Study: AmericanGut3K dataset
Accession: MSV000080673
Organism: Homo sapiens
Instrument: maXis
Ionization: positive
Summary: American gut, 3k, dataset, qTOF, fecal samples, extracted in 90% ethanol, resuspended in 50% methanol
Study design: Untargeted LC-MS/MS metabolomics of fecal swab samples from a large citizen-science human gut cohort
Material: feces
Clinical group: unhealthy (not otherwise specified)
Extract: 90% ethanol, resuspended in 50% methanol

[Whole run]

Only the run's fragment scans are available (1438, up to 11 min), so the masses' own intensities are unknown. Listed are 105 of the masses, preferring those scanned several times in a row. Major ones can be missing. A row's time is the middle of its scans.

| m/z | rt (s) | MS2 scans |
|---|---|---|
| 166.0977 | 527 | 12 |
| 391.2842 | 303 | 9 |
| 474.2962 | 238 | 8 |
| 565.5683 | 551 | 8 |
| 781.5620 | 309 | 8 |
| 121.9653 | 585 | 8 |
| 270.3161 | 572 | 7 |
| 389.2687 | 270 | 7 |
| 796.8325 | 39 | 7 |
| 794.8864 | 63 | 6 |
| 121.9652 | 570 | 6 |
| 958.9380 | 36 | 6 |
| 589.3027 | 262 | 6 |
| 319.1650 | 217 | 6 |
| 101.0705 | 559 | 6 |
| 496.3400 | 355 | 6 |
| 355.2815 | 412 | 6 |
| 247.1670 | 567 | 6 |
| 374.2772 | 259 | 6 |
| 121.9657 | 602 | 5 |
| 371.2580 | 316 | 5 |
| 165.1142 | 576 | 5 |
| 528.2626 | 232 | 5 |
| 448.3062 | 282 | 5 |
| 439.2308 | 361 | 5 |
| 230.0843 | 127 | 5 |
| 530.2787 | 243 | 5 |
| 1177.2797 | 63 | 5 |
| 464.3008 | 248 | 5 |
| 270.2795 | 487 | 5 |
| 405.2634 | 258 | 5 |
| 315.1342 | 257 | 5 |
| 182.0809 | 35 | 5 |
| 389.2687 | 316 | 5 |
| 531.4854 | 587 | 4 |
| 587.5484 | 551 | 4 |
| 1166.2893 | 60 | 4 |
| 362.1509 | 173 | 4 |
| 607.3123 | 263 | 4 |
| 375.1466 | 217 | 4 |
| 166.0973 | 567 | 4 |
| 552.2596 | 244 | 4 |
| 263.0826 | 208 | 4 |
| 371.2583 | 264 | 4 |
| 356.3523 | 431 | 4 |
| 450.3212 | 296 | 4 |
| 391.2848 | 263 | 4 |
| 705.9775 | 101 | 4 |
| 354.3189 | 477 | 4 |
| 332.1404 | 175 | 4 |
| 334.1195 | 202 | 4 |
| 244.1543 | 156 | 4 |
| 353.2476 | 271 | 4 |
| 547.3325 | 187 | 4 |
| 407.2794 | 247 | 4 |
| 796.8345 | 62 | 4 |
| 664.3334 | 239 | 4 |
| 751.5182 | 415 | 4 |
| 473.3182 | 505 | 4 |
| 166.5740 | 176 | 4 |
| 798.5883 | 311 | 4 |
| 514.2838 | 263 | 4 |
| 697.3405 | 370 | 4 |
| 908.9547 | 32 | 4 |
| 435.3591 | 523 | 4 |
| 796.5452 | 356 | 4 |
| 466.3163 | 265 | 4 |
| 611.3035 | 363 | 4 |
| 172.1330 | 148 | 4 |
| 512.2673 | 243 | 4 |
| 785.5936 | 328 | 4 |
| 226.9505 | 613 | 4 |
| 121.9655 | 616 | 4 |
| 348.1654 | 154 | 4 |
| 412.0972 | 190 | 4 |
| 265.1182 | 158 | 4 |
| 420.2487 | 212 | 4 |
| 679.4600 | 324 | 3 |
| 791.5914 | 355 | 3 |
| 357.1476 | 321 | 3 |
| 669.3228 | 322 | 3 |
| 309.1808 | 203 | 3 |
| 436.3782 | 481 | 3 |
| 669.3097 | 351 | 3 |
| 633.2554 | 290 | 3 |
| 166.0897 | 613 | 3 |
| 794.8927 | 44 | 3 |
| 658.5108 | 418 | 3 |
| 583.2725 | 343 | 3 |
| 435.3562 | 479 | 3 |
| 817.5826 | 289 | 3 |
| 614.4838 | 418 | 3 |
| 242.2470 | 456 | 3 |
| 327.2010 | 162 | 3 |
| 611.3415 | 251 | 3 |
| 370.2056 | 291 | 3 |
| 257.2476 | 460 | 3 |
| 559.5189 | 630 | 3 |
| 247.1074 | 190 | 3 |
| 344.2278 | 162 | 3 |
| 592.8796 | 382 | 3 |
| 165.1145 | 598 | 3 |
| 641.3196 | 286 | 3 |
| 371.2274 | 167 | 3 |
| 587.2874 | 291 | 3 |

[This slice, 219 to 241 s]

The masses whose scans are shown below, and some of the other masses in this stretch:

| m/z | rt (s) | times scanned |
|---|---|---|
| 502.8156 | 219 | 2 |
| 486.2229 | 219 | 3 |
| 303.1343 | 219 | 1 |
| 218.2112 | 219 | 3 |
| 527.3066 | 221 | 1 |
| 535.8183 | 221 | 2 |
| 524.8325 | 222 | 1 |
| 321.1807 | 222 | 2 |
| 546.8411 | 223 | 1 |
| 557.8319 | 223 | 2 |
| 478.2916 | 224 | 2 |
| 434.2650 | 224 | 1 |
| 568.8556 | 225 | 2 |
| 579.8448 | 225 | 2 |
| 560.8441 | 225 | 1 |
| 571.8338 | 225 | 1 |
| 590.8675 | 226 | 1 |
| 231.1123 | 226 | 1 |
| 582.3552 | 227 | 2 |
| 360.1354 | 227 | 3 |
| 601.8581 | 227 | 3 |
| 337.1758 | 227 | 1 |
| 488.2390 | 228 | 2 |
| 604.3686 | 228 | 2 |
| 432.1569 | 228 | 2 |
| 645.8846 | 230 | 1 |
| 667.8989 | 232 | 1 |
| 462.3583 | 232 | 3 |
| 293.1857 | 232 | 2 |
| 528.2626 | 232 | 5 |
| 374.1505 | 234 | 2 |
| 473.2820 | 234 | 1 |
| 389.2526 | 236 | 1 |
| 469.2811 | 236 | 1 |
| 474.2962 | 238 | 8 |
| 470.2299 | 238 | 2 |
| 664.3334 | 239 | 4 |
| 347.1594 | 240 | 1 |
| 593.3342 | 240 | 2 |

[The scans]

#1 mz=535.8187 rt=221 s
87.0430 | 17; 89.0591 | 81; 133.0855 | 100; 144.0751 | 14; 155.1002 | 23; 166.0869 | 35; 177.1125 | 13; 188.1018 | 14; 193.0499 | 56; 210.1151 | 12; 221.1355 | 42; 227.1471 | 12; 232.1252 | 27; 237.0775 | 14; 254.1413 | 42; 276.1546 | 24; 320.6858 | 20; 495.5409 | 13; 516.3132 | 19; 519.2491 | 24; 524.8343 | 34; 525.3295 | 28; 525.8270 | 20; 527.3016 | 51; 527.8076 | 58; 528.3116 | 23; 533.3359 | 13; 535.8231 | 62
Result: Low-mass fragments fit 133.0855 C6H13O3+, 89.0591 C4H9O2+. No confident formula. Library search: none.

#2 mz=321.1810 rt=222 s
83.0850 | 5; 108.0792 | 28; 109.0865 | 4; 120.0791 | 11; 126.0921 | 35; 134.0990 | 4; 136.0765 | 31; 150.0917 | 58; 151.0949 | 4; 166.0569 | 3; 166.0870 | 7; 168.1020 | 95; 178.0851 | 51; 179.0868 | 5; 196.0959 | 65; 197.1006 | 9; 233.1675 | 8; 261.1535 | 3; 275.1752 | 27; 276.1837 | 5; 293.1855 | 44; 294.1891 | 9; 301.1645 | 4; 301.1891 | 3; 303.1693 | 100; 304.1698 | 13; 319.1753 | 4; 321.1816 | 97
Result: Ion C17H25N2O4+, likely [M+H]+ of C17H24N2O4; structure open. Confidence 0.90.
Peak assignments: 303.1693 = C17H23N2O3+; 293.1855 = C16H25N2O3+; 275.1752 = C16H23N2O2+; 196.0959 = C10H14NO3+; 178.0851 = C10H12NO2+; 168.1020 = C9H14NO2+; 150.0917 = C9H12NO+; 83.0850 = C6H11+

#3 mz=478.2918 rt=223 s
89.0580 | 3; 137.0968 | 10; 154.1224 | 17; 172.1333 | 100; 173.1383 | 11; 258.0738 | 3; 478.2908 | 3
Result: Low-mass fragments fit 172.1333 C9H18NO2+, 154.1224 C9H16NO+. No confident formula. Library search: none.

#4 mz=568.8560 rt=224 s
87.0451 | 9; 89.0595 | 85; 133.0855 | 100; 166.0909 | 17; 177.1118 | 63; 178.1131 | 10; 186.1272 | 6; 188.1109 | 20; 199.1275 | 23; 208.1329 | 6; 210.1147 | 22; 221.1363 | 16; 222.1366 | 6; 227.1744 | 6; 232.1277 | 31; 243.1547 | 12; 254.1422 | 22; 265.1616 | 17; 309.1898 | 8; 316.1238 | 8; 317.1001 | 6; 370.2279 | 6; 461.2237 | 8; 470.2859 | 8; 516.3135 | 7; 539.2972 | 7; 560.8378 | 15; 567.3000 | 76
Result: Low-mass fragments fit 133.0855 C6H13O3+, 89.0595 C4H9O2+. No confident formula. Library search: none.

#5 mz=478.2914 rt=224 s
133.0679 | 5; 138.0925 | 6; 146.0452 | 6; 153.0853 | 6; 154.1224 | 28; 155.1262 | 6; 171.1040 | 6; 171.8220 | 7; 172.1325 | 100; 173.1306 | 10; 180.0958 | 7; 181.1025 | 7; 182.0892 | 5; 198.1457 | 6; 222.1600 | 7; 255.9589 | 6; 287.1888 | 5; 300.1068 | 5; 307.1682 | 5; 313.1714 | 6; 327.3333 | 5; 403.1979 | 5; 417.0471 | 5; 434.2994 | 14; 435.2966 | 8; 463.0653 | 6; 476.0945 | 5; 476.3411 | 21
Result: Tentative composition C25H40N3O6+. Confidence 0.53.
Peak assignments: 434.2994 = C24H40N3O4+; 222.1600 = C12H20N3O+; 172.1325 = C9H18NO2+; 154.1224 = C9H16NO+; 146.0452 = C5H8NO4+

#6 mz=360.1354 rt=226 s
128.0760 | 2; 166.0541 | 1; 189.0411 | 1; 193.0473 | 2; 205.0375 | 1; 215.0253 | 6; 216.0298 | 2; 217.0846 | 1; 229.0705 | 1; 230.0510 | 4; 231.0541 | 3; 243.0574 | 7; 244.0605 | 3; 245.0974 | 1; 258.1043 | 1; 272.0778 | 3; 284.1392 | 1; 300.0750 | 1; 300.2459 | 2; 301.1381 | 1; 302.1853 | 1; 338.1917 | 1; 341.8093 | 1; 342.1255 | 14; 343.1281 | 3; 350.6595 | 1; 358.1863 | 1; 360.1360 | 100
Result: Tentative composition C18H19FN3O4+.

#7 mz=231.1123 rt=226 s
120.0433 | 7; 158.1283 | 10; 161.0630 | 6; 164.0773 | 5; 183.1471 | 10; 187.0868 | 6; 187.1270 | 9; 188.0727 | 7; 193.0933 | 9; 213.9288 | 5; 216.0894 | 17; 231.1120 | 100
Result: Tentative composition C13H15N2O2+.

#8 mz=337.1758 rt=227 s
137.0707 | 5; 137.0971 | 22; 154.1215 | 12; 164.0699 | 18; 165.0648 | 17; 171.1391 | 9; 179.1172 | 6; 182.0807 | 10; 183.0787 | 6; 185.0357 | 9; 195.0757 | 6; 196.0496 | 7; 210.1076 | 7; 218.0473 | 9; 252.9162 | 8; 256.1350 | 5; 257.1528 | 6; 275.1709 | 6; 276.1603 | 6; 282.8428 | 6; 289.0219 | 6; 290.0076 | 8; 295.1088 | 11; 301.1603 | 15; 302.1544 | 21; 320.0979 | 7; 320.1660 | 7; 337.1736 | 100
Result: Tentative composition C17H25N2O5+. Another ion of the same compound would help confirm this.

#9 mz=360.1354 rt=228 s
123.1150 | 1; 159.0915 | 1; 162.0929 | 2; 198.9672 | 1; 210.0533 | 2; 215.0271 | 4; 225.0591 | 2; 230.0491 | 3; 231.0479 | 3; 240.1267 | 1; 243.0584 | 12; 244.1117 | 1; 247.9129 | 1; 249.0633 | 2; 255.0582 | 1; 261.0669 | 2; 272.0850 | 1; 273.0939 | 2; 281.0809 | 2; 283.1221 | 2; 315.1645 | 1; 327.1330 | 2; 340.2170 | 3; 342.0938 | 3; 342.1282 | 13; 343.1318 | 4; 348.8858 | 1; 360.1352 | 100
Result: Ion C18H19FN3O4+, likely [M+H]+ of C18H18FN3O4; structure open.

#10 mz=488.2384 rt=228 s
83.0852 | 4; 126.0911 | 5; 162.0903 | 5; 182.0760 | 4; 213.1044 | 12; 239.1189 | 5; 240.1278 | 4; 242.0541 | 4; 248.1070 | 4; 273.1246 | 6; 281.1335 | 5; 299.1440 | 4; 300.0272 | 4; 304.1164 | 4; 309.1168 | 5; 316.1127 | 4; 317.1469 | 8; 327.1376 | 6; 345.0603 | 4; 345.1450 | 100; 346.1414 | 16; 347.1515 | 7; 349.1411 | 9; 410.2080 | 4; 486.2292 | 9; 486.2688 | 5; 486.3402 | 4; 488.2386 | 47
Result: Composition C25H34N3O7+; not identified further. A better scan would help confirm this. Confidence 0.91.
Peak assignments: 488.2386 = precursor; 349.1411 = C22H21O4+; 346.1414 = C22H20NO3+; 345.1450 = C18H21N2O5+; 327.1376 = C23H19O2+; 281.1335 = C10H21N2O7+; 162.0903 = C10H12NO+; 126.0911 = C7H12NO+

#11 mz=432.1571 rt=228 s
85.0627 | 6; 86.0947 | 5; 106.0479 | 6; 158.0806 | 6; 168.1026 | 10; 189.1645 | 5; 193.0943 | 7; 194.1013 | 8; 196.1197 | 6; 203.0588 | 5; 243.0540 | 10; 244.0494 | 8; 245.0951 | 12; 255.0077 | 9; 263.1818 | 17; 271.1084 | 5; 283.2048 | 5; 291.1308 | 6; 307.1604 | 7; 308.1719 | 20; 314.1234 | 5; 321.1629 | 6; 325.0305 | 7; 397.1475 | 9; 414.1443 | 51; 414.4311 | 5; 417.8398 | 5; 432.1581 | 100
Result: Neutral losses: H2O to 414.1443. Low-mass fragments fit 158.0806 C7H12NO3+. No confident formula. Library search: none.

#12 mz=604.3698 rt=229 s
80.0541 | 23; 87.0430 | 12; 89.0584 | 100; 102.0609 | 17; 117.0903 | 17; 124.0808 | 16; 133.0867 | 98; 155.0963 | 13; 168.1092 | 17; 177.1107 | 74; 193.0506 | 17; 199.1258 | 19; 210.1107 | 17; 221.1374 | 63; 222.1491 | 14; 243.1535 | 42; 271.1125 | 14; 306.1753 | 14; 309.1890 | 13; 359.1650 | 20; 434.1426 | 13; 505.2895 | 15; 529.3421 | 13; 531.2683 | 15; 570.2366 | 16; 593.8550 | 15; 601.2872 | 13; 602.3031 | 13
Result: Tentative composition C30H54NO11+. A better scan would help confirm this.

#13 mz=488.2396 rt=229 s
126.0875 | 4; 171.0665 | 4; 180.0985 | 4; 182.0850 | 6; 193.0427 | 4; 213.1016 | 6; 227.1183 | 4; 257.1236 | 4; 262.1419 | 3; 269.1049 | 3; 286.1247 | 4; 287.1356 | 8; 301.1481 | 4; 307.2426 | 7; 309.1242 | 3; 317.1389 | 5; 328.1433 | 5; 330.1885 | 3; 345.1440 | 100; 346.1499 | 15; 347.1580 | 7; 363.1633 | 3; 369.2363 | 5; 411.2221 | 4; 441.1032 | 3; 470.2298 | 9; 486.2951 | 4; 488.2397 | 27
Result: Tentative composition C25H34N3O7+. A better scan would help confirm this. Confidence 0.87.
Peak assignments: 488.2397 = precursor; 347.1580 = C18H23N2O5+; 345.1440 = C18H21N2O5+; 213.1016 = C13H13N2O+

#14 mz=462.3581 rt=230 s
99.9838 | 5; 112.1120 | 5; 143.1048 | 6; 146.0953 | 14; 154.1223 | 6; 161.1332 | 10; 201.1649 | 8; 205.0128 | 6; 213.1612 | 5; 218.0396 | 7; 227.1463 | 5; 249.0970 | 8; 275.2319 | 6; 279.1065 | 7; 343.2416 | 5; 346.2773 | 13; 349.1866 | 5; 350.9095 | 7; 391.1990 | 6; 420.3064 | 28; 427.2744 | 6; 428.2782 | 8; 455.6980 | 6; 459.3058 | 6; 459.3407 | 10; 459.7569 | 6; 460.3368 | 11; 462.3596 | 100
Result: Low-mass fragments fit 154.1223 C9H16NO+, 146.0953 C10H12N+, 112.1120 C7H14N+. No confident formula. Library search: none.

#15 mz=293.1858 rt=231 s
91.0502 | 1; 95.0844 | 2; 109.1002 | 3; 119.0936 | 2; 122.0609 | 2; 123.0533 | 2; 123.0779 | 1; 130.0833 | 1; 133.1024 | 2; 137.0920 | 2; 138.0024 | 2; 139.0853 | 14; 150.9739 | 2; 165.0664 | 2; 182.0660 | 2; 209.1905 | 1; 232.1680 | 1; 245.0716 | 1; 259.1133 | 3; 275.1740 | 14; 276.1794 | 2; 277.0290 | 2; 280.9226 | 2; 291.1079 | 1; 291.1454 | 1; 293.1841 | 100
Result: Ion C16H25N2O3+, likely [M+H]+ of C16H24N2O3; structure open. Confidence 0.77.
Peak assignments: 293.1841 = precursor; 275.1740 = C16H23N2O2+; 232.1680 = C15H22NO+; 139.0853 = C7H11N2O+; 137.0920 = C4H13N2O3+; 109.1002 = C8H13+; 95.0844 = C7H11+; 91.0502 = C2H7N2O2+

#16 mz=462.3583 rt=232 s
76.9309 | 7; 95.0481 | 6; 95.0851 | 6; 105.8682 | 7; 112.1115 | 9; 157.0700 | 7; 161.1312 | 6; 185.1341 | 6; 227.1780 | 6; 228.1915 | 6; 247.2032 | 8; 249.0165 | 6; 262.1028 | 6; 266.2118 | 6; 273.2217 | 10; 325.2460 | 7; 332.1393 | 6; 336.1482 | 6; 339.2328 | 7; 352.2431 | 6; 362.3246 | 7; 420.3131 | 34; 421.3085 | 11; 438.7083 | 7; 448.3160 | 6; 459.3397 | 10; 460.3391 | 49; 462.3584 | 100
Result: Tentative composition C28H48NO4+.

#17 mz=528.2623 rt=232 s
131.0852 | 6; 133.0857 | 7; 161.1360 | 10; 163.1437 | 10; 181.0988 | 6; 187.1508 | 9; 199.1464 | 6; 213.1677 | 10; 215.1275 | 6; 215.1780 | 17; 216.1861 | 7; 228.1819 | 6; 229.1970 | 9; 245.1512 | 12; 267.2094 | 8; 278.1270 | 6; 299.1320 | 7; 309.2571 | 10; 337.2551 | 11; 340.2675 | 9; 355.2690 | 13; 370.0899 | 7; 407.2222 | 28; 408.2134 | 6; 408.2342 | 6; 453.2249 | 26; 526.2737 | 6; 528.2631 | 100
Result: Tentative composition C26H42NO8S+.

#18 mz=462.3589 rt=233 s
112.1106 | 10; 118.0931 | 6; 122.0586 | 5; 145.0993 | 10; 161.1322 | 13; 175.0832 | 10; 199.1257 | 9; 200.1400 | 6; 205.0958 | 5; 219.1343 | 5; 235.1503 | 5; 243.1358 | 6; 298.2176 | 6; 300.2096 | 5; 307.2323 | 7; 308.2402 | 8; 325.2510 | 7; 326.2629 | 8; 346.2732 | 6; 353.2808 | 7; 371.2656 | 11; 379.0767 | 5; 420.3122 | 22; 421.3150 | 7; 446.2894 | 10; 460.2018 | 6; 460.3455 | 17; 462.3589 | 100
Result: Neutral losses: C3H6 to 420.3122. Low-mass fragments fit 161.1322 C12H17+. No confident formula. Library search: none.

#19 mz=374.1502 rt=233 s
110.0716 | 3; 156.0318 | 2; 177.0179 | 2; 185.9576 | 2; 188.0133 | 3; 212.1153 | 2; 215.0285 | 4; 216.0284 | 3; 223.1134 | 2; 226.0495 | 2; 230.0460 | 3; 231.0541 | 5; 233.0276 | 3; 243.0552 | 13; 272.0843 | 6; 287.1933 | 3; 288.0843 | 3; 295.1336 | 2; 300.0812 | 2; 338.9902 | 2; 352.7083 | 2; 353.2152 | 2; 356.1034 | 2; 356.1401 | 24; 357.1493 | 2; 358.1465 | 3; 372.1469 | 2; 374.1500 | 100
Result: Tentative composition C19H21FN3O4+. Confidence 0.56.
Peak assignments: 356.1401 = C19H19FN3O3+; 272.0843 = C16H13FO3+•; 216.0284 = C11H6NO4+; 177.0179 = C9H5O4+
Structure candidates for C19H20FN3O4 [M+H]+, most likely first: N-acetylciprofloxacin, CC(=O)N1CCN(c2cc3c(cc2F)c(=O)c(C(=O)O)cn3C2CC2)CC1 (22%); other (78%)

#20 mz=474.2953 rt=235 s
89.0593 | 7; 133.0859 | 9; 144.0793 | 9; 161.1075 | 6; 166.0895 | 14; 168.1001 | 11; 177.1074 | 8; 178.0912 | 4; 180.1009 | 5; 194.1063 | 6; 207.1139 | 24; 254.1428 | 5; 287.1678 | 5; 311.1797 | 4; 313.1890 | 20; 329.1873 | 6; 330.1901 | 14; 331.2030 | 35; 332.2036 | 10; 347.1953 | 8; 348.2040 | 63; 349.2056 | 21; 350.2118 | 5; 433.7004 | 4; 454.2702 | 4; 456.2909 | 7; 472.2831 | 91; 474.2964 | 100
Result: Low-mass fragments fit 161.1075 C10H13N2+, 133.0859 C6H13O3+, 89.0593 C4H9O2+. No confident formula. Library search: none.

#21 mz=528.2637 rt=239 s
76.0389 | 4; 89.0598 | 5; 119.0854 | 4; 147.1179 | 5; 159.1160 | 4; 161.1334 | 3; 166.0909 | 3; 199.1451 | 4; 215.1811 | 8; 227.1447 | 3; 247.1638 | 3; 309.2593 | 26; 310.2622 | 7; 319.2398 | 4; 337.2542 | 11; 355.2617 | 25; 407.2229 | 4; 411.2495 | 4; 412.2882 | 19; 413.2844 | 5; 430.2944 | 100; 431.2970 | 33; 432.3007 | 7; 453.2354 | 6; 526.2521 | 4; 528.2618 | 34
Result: Ion C26H42NO8S+, likely [M+H]+ of C26H41NO8S; structure open. Confidence 0.95. Likely class: Steroids and steroid derivatives.
Peak assignments: 528.2618 = precursor; 430.2944 = C26H40NO4+; 412.2882 = C23H42NO3S+; 407.2229 = C23H35O4S+; 355.2617 = C24H35O2+; 337.2542 = C21H37OS+; 319.2398 = C24H31+; 309.2593 = C20H37S+; 159.1160 = C12H15+; 89.0598 = C4H9O2+
Structure candidates for C26H41NO8S [M+H]+, most likely first: CC(CCC(=O)NCC(=O)O)C1CCC2C3CCC4CC(OS(=O)(=O)O)CCC4(C)C3CC(=O)C12C (in silico) (19%); other (81%)

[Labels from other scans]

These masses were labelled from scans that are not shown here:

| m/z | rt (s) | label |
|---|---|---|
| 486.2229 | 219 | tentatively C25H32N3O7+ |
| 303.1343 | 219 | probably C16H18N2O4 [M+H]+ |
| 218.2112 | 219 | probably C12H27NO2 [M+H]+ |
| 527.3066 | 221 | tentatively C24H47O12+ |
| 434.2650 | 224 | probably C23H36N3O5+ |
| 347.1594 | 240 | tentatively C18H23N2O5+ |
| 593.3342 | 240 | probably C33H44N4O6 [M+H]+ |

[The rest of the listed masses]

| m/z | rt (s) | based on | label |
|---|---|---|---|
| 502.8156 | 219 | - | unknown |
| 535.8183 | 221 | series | probably an ethoxylated polymer, in a series 44.026 Da apart in neutral mass |
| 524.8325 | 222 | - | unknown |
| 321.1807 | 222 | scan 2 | probably C17H24N2O4 [M+H]+ |
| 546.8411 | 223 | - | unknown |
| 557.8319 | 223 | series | probably an ethoxylated polymer, in a series 44.026 Da apart in neutral mass |
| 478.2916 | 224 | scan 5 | tentatively C25H40N3O6+ |
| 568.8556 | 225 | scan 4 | unknown |
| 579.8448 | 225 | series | probably an ethoxylated polymer, in a series 44.026 Da apart in neutral mass |
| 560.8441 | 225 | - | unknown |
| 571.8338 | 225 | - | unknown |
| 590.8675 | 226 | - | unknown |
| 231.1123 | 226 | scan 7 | tentatively C13H15N2O2+ |
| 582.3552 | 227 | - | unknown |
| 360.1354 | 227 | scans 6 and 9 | probably C18H18FN3O4 [M+H]+ |
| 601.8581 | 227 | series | probably an ethoxylated polymer, in a series 44.026 Da apart in neutral mass |
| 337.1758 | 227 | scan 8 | tentatively C17H25N2O5+ |
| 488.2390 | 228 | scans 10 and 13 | probably C25H34N3O7+ |
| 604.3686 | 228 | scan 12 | tentatively C30H54NO11+ |
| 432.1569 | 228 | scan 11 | unknown |
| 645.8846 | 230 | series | probably an ethoxylated polymer, in a series 44.026 Da apart in neutral mass |
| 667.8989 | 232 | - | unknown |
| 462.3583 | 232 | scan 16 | tentatively C28H48NO4+ |
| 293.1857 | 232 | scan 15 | probably C16H24N2O3 [M+H]+ |
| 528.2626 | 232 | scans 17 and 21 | probably C26H41NO8S [M+H]+ |
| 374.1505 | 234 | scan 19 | tentatively C19H21FN3O4+ |
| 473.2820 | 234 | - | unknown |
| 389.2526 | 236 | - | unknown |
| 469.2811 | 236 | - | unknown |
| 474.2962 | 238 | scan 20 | unknown |
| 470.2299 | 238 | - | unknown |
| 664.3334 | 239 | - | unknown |